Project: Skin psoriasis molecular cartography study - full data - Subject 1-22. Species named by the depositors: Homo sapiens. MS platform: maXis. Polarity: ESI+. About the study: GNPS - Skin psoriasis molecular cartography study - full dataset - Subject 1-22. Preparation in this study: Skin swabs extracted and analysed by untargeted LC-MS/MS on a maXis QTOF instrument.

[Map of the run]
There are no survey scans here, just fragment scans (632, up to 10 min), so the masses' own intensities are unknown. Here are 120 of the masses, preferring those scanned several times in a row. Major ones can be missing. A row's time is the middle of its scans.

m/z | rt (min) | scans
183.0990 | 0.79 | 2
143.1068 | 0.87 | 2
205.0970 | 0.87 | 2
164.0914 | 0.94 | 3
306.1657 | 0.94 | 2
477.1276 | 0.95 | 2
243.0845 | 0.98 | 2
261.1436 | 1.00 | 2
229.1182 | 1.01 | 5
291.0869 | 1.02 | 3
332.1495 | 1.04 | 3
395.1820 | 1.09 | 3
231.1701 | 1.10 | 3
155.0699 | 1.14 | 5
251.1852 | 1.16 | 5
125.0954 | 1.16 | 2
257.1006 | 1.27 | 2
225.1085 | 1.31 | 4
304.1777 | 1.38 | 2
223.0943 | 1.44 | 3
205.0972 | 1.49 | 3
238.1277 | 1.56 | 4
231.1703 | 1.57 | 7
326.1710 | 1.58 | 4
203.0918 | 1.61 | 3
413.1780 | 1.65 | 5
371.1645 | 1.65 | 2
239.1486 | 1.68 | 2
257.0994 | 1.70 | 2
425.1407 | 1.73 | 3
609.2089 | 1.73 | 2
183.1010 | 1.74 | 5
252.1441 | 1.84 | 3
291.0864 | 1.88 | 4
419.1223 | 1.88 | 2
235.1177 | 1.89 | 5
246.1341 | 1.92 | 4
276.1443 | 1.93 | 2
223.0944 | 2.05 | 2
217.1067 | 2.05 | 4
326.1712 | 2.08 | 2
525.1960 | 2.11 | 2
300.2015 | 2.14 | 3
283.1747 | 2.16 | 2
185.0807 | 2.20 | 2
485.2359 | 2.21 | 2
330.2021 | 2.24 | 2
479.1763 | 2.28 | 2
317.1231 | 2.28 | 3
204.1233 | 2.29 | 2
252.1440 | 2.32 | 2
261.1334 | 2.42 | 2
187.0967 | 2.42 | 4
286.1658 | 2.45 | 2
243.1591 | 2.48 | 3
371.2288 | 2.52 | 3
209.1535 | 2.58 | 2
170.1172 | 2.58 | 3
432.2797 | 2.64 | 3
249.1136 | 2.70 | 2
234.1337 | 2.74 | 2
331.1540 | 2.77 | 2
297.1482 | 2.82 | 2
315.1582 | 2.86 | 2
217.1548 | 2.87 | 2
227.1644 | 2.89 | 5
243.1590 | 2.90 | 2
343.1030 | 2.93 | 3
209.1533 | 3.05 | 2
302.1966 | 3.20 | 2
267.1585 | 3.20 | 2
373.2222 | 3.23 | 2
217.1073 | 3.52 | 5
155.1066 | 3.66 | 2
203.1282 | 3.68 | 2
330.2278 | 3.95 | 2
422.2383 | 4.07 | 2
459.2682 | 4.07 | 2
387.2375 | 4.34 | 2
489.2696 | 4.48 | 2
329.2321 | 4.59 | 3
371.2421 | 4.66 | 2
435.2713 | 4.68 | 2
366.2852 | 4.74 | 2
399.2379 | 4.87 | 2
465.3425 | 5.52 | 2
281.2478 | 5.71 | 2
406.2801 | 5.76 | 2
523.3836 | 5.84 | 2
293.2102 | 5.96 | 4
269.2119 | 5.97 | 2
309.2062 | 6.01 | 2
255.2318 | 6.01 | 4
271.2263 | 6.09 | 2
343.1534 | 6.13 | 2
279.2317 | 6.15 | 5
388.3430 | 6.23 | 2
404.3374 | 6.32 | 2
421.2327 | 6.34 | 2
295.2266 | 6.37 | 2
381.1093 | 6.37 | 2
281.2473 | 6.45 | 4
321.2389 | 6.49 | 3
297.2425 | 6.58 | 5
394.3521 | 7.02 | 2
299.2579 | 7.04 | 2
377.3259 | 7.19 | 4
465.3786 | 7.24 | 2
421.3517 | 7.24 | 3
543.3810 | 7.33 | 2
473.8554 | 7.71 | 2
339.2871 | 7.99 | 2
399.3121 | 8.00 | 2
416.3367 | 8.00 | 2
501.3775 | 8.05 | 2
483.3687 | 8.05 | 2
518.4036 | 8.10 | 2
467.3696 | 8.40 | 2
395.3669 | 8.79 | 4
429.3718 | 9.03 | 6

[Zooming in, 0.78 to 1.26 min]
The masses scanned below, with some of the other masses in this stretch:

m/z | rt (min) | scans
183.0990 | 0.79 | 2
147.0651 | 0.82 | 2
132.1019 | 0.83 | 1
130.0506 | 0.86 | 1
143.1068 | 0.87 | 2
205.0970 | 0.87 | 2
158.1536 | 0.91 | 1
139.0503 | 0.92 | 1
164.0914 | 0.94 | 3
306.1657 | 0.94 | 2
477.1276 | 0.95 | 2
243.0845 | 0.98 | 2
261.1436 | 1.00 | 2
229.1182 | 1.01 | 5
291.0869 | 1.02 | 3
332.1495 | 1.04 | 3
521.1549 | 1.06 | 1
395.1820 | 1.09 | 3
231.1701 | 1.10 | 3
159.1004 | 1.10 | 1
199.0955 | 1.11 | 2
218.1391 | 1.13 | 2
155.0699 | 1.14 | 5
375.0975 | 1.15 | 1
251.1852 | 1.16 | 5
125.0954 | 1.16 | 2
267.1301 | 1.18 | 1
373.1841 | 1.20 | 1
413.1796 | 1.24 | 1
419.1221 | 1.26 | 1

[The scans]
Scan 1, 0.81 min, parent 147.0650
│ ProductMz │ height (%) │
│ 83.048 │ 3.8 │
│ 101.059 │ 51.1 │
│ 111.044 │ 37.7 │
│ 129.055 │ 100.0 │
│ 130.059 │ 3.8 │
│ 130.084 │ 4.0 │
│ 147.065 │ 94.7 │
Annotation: Ion C6H11O4+, likely [M+H]+ of C6H10O4; structure open. Class: Fatty Acyls.
Annotated peaks:
  101.059: C5H9O2+ (loss of CH2O2)
  111.044: C6H7O2+ (loss of 2 H2O)
  129.055: C6H9O3+ (loss of H2O)
  147.065: C6H11O4+ precursor

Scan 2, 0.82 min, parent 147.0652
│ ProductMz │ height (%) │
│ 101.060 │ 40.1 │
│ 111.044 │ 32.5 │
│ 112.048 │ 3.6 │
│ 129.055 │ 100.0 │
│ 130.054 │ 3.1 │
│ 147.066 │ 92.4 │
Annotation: Composition C6H11O4+; not identified further. Class: Fatty Acyls.
Annotated peaks:
  101.060: C5H9O2+ (loss of CH2O2)
  111.044: C6H7O2+ (loss of 2 H2O)
  129.055: C6H9O3+ (loss of H2O)
  147.066: C6H11O4+ precursor

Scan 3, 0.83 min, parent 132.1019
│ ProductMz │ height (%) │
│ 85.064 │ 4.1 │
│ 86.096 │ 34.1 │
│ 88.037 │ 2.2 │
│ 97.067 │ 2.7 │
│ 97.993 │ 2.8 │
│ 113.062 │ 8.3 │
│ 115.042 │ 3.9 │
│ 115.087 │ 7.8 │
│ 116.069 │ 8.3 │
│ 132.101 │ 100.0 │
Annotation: Ion C6H14NO2+, likely [M+H]+ of C6H13NO2; structure open. Class: Carboxylic acids and derivatives.
Annotated peaks:
  85.064: C5H9O+ (loss of CH5NO)
  86.096: C5H12N+ (loss of CH2O2)
  132.101: C6H14NO2+ precursor
Candidates for C6H13NO2 [M+H]+, with the chance of each:
  Leucine, CC(C)CC(N)C(=O)O, p=0.17
  Isoleucine, CCC(C)C(N)C(=O)O, p=0.04
  3-aminopentan-3-yl formate, CCC(N)(CC)OC=O, p=0.03
  none of these, p=0.76

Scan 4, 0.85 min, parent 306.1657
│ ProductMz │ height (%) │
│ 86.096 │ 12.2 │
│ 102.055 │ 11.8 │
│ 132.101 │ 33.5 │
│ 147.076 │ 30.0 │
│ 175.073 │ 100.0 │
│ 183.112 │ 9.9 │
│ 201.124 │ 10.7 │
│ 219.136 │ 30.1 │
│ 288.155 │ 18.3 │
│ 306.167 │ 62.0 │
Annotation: Ion C12H24N3O6+, likely [M+H]+ of C12H23N3O6; structure open. Class: Polypeptides.
Annotated peaks:
  86.096: C5H12N+
  102.055: C4H8NO2+
  132.101: C6H14NO2+ (loss of C6H10N2O4)
  147.076: C5H11N2O3+ (loss of C7H13NO3)
  175.073: C9H9N3O+•
  183.112: C9H15N2O2+ (loss of C3H9NO4)
  201.124: C9H17N2O3+ (loss of C3H7NO3)
  288.155: C12H22N3O5+ (loss of H2O)
  306.167: C12H24N3O6+ precursor

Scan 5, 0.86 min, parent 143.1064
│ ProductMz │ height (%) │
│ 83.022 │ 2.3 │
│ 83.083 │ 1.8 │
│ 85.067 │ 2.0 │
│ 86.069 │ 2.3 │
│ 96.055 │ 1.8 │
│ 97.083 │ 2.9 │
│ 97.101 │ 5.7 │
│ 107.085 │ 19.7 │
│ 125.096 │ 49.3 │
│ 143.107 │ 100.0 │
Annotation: Ion C8H15O2+, likely [M+H]+ of C8H14O2; structure open. Class: Lactones.
Annotated peaks:
  97.101: C7H13+ (loss of CH2O2)
  107.085: C8H11+ (loss of 2 H2O)
  125.096: C8H13O+ (loss of H2O)
  143.107: C8H15O2+ precursor
Candidates for C8H14O2 [M+H]+, with the chance of each:
  CCCC1CCCC(=O)O1, p=0.20
  gamma-Octanolactone, CCCCC1CCC(=O)O1, p=0.12
  none of these, p=0.68

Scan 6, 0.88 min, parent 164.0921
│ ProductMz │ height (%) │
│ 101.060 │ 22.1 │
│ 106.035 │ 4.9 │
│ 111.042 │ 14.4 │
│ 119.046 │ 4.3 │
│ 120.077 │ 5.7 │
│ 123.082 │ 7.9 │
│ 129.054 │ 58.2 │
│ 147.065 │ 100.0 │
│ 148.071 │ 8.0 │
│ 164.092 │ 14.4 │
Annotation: Tentative composition C6H14NO4+. Another ion of the same compound would help confirm this.
Annotated peaks:
  101.060: C5H9O2+ (loss of CH5NO2)
  129.054: C6H9O3+ (loss of H2O + NH3)
  147.065: C6H11O4+ (loss of NH3)
  164.092: C6H14NO4+ precursor

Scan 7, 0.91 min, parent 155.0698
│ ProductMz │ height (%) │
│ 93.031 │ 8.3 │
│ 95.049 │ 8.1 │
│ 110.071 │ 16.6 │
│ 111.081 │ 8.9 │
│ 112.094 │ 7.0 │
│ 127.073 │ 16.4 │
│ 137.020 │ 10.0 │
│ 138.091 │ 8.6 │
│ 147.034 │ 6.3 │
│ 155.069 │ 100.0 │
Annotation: Composition C8H11O3+; not identified further.

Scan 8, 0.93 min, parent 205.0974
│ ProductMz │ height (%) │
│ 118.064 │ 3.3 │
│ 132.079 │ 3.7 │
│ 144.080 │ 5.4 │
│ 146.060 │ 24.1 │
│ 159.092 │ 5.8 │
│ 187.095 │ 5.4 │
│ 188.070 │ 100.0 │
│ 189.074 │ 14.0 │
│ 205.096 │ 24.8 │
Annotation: Neutral formula C11H12N2O2 ([M+H]+); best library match Tryptophan, SMILES NC(Cc1c[nH]c2ccccc12)C(=O)O. Could also be O=C(O)CNCc1c[nH]c2ccccc12. Belongs to Indoles and derivatives.
Annotated peaks:
  132.079: C9H10N+ (loss of C2H3NO2)
  144.080: C10H10N+ (loss of CH3NO2)
  146.060: C9H8NO+ (loss of C2H5NO)
  159.092: C10H11N2+ (loss of CH2O2)
  188.070: C11H10NO2+ (loss of NH3)
  205.096: C11H13N2O2+ precursor

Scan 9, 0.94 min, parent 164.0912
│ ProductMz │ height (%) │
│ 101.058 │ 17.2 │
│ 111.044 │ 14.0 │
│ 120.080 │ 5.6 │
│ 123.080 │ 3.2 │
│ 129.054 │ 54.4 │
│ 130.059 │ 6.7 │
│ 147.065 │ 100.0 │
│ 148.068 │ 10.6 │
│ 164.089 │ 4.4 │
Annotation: Ion C6H14NO4+, likely [M+NH4]+ of C6H10O4; structure open.
Annotated peaks:
  101.058: C5H9O2+ (loss of CH5NO2)
  111.044: C6H7O2+ (loss of 2 H2O + NH3)
  129.054: C6H9O3+ (loss of H2O + NH3)
  147.065: C6H11O4+ (loss of NH3)
Candidates for C6H10O4 [M+NH4]+, with the chance of each:
  adipic acid, O=C(O)CCCCC(=O)O, p=0.48
  2,2-Dimethylsuccinic acid, CC(C)(CC(=O)O)C(=O)O, p=0.06
  3-Methylglutaric acid, CC(CC(=O)O)CC(=O)O, p=0.06
  2,3-dimethylsuccinic acid, CC(C(=O)O)C(C)C(=O)O, p=0.06
  2-Methylglutaric acid, CC(CCC(=O)O)C(=O)O, p=0.05
  none of these, p=0.29

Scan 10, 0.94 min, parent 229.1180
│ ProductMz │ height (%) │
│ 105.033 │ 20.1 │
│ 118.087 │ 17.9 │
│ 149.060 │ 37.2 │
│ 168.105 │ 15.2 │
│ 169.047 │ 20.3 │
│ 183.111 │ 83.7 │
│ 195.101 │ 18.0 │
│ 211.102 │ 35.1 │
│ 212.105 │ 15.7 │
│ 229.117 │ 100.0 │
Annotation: Ion C10H17N2O4+, likely [M+H]+ of C10H16N2O4; structure open.

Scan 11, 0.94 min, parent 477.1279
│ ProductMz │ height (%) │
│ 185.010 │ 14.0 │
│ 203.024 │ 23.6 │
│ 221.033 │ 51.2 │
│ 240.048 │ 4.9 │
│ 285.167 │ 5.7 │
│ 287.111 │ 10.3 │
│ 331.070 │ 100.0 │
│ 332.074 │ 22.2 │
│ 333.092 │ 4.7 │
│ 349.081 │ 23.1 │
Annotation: Reads as metal adduct ion.

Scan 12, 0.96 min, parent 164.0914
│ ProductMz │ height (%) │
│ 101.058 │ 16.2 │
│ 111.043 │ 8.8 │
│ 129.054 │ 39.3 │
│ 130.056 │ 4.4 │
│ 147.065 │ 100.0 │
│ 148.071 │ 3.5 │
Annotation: Ion C6H14NO4+, likely [M+NH4]+ of C6H10O4; structure open.
Annotated peaks:
  101.058: C5H9O2+ (loss of CH5NO2)
  129.054: C6H9O3+ (loss of H2O + NH3)
  147.065: C6H11O4+ (loss of NH3)
Candidates for C6H10O4 [M+NH4]+, with the chance of each:
  adipic acid, O=C(O)CCCCC(=O)O, p=0.48
  2,2-Dimethylsuccinic acid, CC(C)(CC(=O)O)C(=O)O, p=0.06
  3-Methylglutaric acid, CC(CC(=O)O)CC(=O)O, p=0.06
  2,3-dimethylsuccinic acid, CC(C(=O)O)C(C)C(=O)O, p=0.06
  2-Methylglutaric acid, CC(CCC(=O)O)C(=O)O, p=0.05
  none of these, p=0.29

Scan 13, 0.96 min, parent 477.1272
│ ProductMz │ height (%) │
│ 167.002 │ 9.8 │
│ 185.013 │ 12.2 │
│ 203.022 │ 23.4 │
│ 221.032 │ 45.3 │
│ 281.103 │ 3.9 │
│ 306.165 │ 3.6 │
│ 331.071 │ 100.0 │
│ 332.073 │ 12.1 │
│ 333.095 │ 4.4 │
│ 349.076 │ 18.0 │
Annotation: Reads as metal adduct ion.

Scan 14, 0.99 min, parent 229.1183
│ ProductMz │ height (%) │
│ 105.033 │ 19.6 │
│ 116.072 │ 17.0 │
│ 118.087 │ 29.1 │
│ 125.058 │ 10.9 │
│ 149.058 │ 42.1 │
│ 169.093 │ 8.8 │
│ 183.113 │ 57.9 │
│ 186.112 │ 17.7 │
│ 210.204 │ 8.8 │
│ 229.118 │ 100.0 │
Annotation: Ion C10H17N2O4+, likely [M+H]+ of C10H16N2O4; structure open. Class: Carboxylic acids and derivatives.
Annotated peaks:
  105.033: C7H5O+
  118.087: C5H12NO2+ (loss of C5H5NO2)
  149.058: C9H9O2+
  183.113: C9H15N2O2+ (loss of CH2O2)
  186.112: C9H16NO3+ (loss of HNCO)
  229.118: C10H17N2O4+ precursor
Candidates for C10H16N2O4 [M+H]+, with the chance of each:
  Pyroglutamylvaline, CC(C)C(NC(=O)C1CCC(=O)N1)C(=O)O, p=0.16
  none of these, p=0.84

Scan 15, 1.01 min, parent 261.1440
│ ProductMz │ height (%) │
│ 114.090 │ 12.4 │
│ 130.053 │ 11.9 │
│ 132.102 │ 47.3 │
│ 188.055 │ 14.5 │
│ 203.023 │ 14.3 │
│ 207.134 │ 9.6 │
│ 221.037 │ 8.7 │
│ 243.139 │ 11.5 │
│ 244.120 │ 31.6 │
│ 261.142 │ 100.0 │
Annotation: Ion C11H21N2O5+, likely [M+H]+ of C11H20N2O5; structure open.

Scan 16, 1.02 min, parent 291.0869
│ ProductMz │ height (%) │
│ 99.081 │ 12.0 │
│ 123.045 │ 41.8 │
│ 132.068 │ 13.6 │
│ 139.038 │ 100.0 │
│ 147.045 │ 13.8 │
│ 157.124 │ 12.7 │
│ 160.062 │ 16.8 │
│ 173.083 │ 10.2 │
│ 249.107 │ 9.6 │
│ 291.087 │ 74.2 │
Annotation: Composition C15H15O6+; not identified further. Class: Flavonoids.
Annotated peaks:
  123.045: C7H7O2+ (loss of C8H8O4)
  139.038: C7H7O3+ (loss of C8H8O3)
  147.045: C9H7O2+ (loss of C6H8O4)
  291.087: C15H15O6+ precursor
Candidates for C15H14O6 [M+H]+, with the chance of each:
  epicatechin, Oc1cc(O)c2c(c1)OC(c1ccc(O)c(O)c1)C(O)C2, p=0.26
  3`,4,4`,5,7-Pentahydroxyflavan, Oc1cc(O)c2c(c1)OC(c1ccc(O)c(O)c1)CC2O, p=0.05
  none of these, p=0.69

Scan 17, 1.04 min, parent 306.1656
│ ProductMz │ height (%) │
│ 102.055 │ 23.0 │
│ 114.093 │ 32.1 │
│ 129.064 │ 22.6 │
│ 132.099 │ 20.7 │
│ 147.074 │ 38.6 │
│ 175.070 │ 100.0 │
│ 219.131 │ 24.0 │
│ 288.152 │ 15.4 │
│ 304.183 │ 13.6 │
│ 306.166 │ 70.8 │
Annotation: Composition C12H24N3O6+; not identified further. This scan alone may not settle the call.

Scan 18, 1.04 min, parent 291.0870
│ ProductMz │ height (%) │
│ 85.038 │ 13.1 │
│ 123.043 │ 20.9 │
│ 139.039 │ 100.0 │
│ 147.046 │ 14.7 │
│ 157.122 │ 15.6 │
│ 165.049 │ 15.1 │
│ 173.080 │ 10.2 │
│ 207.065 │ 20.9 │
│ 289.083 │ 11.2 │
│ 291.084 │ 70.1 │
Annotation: Ion C15H15O6+, likely [M+H]+ of C15H14O6; structure open. Class: Flavonoids.
Annotated peaks:
  139.039: C7H7O3+ (loss of C8H8O3)
  207.065: C11H11O4+ (loss of C4H4O2)
  291.084: C15H15O6+ precursor
Candidates for C15H14O6 [M+H]+, with the chance of each:
  epicatechin, Oc1cc(O)c2c(c1)OC(c1ccc(O)c(O)c1)C(O)C2, p=0.35
  3`,4,4`,5,7-Pentahydroxyflavan, Oc1cc(O)c2c(c1)OC(c1ccc(O)c(O)c1)CC2O, p=0.04
  none of these, p=0.61

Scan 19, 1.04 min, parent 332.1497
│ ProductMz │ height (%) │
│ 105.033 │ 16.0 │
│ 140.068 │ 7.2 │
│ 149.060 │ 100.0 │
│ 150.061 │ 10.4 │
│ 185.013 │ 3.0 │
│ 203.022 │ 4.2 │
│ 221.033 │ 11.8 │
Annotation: [M+NH4]+ of C18H18O5, probably Diethylene glycol dibenzoate, O=C(OCCOCCOC(=O)c1ccccc1)c1ccccc1. This scan alone may not settle the call.
Annotated peaks:
  105.033: C7H5O+ benzoyl
  149.060: C9H9O2+ (*CCOC(=O)c1ccccc1)
  221.033: C10H7NO5+•
Candidates for C18H18O5 [M+NH4]+, with the chance of each:
  Diethylene glycol dibenzoate, O=C(OCCOCCOC(=O)c1ccccc1)c1ccccc1, p=0.71
  none of these, p=0.29

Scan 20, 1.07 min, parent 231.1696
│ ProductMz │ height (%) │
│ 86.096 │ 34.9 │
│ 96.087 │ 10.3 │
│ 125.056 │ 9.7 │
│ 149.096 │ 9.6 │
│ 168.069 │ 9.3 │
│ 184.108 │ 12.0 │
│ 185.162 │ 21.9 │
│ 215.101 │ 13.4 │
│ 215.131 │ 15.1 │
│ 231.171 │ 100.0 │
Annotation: Tentative composition C11H23N2O3+.

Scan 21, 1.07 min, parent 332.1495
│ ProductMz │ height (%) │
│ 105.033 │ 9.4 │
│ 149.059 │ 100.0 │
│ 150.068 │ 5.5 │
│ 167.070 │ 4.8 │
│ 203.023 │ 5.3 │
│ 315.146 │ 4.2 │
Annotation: [M+NH4]+ of C18H18O5, probably Diethylene glycol dibenzoate, O=C(OCCOCCOC(=O)c1ccccc1)c1ccccc1.
Annotated peaks:
  105.033: C7H5O+ benzoyl
  149.059: C9H9O2+ (*CCOC(=O)c1ccccc1)
  167.070: C9H11O3+ (*OCCOC(=O)c1ccccc1)
Candidates for C18H18O5 [M+NH4]+, with the chance of each:
  Diethylene glycol dibenzoate, O=C(OCCOCCOC(=O)c1ccccc1)c1ccccc1, p=0.71
  none of these, p=0.29

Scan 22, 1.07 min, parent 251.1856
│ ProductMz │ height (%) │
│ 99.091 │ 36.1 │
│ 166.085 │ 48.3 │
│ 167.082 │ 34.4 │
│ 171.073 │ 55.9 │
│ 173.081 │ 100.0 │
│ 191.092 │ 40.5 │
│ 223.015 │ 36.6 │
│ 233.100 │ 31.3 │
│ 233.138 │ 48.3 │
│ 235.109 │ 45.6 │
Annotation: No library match. No confident formula. Fragments with one fitting formula: 99.091 C5H11N2+.

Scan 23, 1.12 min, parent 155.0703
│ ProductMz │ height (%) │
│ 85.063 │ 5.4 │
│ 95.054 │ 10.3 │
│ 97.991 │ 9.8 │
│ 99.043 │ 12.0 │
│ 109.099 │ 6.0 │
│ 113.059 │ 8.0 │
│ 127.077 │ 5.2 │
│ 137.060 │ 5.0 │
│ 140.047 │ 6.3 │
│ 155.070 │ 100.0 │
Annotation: Tentative composition C8H11O3+.

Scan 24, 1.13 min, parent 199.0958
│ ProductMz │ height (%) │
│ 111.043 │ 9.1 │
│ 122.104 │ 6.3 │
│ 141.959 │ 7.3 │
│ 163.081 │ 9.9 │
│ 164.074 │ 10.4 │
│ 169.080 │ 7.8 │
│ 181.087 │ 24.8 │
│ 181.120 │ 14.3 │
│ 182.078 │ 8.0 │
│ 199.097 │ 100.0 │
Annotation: Tentative composition C10H15O4+.

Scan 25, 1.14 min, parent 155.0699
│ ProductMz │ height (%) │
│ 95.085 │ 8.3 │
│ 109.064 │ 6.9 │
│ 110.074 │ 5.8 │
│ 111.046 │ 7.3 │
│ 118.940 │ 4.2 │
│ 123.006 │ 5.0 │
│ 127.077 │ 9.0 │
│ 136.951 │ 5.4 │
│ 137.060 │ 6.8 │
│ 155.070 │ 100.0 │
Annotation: Ion C8H11O3+, likely [M+H]+ of C8H10O3; structure open.

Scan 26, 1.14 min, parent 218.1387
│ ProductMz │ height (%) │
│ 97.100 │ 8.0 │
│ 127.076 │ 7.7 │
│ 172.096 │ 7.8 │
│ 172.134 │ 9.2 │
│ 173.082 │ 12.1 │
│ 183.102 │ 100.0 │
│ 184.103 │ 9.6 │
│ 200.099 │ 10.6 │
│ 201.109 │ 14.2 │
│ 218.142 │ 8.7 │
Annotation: Composition C10H20NO4+; not identified further.
Annotated peaks:
  127.076: C7H11O2+ (loss of C3H9NO2)
  172.096: C8H14NO3+ (loss of C2H6O)
  172.134: C9H18NO2+ (loss of CH2O2)
  173.082: C8H13O4+ (loss of C2H7N)
  183.102: C10H15O3+ (loss of H2O + NH3)

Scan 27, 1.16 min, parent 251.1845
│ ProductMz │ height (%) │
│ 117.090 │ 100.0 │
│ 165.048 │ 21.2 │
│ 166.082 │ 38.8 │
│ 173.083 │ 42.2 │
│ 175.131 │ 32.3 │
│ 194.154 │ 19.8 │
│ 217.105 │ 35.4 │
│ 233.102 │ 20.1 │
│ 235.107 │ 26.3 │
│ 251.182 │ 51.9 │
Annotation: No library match. No confident formula.

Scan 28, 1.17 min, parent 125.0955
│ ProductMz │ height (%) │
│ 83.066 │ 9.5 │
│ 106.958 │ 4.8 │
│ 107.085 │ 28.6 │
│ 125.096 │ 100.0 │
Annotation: Ion C8H13O+, likely [M+H]+ of C8H12O; structure open.
Annotated peaks:
  107.085: C8H11+ (loss of H2O)
  125.096: C8H13O+ precursor

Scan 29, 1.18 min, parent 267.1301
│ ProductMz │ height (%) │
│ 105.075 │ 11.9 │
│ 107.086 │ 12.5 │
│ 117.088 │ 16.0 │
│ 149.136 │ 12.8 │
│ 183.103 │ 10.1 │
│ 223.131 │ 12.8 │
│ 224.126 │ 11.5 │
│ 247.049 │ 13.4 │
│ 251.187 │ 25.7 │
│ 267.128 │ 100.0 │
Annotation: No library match. No confident formula. Fragments with one fitting formula: 107.086 C8H11+.

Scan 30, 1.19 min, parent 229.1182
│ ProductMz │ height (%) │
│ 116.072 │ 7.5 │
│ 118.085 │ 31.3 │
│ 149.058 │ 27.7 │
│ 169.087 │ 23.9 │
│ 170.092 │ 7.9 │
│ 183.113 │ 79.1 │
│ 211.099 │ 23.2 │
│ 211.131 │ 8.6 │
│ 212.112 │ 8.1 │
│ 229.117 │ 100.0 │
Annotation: Ion C10H17N2O4+, likely [M+H]+ of C10H16N2O4; structure open. Class: Carboxylic acids and derivatives.
Annotated peaks:
  118.085: C5H12NO2+ (loss of C5H5NO2)
  169.087: C9H13O3+ (loss of CH4N2O)
  183.113: C9H15N2O2+ (loss of CH2O2)
  229.117: C10H17N2O4+ precursor
Candidates for C10H16N2O4 [M+H]+, with the chance of each:
  Pyroglutamylvaline, CC(C)C(NC(=O)C1CCC(=O)N1)C(=O)O, p=0.19
  2-[(5-oxopyrrolidine-2-carbonyl)amino]pentanoic acid, CCCC(NC(=O)C1CCC(=O)N1)C(=O)O, p=0.03
  none of these, p=0.78

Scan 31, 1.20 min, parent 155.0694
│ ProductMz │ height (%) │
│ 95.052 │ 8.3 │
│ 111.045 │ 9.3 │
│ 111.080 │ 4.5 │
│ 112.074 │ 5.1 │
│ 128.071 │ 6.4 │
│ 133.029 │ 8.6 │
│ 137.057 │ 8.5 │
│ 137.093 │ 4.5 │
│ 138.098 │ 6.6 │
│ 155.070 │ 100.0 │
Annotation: Tentative composition C8H11O3+.

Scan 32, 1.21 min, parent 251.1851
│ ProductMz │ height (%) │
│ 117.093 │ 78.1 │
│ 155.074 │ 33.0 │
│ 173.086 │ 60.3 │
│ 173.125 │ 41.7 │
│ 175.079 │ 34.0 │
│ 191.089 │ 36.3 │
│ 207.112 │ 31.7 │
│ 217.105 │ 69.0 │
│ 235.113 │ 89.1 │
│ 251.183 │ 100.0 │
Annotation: Tentative composition C12H27O5+. This scan alone may not settle the call. Much of the strong signal is not assigned to this ion.

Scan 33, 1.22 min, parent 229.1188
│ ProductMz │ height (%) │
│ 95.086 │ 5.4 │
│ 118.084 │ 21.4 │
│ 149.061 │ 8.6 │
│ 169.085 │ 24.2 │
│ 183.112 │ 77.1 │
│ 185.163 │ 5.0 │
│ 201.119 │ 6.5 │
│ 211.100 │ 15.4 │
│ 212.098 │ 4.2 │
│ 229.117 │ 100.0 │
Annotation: Tentative composition C10H17N2O4+.
Annotated peaks:
  95.086: C7H11+ (loss of C3H6N2O4)
  169.085: C9H13O3+ (loss of CH4N2O)
  183.112: C9H15N2O2+ (loss of CH2O2)
  229.117: C10H17N2O4+ precursor
Candidates for C10H16N2O4 [M+H]+, with the chance of each:
  Pyroglutamylvaline, CC(C)C(NC(=O)C1CCC(=O)N1)C(=O)O, p=0.22
  none of these, p=0.78

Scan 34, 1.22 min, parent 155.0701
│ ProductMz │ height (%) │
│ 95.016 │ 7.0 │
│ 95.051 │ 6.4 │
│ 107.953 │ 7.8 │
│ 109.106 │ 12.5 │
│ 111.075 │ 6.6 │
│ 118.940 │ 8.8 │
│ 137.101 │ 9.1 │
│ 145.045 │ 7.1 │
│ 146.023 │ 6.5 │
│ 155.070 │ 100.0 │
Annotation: Tentative composition C8H11O3+.

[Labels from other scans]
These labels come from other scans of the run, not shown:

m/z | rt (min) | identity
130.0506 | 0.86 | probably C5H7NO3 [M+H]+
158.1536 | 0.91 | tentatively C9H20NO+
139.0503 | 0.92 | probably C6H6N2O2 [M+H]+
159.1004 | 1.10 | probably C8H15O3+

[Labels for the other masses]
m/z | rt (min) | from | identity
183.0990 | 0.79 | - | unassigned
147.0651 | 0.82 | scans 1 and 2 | probably C6H10O4 [M+H]+
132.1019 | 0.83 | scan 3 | probably C6H13NO2 [M+H]+
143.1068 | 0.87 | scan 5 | probably C8H14O2 [M+H]+
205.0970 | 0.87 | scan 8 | putatively Tryptophan or an isomer, C11H12N2O2 [M+H]+
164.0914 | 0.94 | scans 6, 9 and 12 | probably C6H10O4 [M+NH4]+
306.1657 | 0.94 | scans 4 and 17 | probably C12H23N3O6 [M+H]+
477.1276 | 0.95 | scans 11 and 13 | probably a metal adduct ion
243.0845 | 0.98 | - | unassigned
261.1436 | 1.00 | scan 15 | probably C11H20N2O5 [M+H]+
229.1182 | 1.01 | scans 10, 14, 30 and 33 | probably C10H16N2O4 [M+H]+
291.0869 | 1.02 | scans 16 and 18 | probably C15H14O6 [M+H]+
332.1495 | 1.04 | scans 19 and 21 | likely Diethylene glycol dibenzoate, C18H18O5 [M+NH4]+, usually a lab contaminant
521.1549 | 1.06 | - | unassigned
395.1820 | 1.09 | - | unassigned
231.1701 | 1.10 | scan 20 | tentatively C11H23N2O3+
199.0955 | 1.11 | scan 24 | tentatively C10H15O4+
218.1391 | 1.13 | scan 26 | C10H20NO4+
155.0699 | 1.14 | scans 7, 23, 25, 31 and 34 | probably C8H10O3 [M+H]+
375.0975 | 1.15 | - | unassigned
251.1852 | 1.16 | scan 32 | tentatively C12H27O5+ (the spectrum may be mixed)
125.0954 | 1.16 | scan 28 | probably C8H12O [M+H]+
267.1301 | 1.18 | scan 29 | unassigned
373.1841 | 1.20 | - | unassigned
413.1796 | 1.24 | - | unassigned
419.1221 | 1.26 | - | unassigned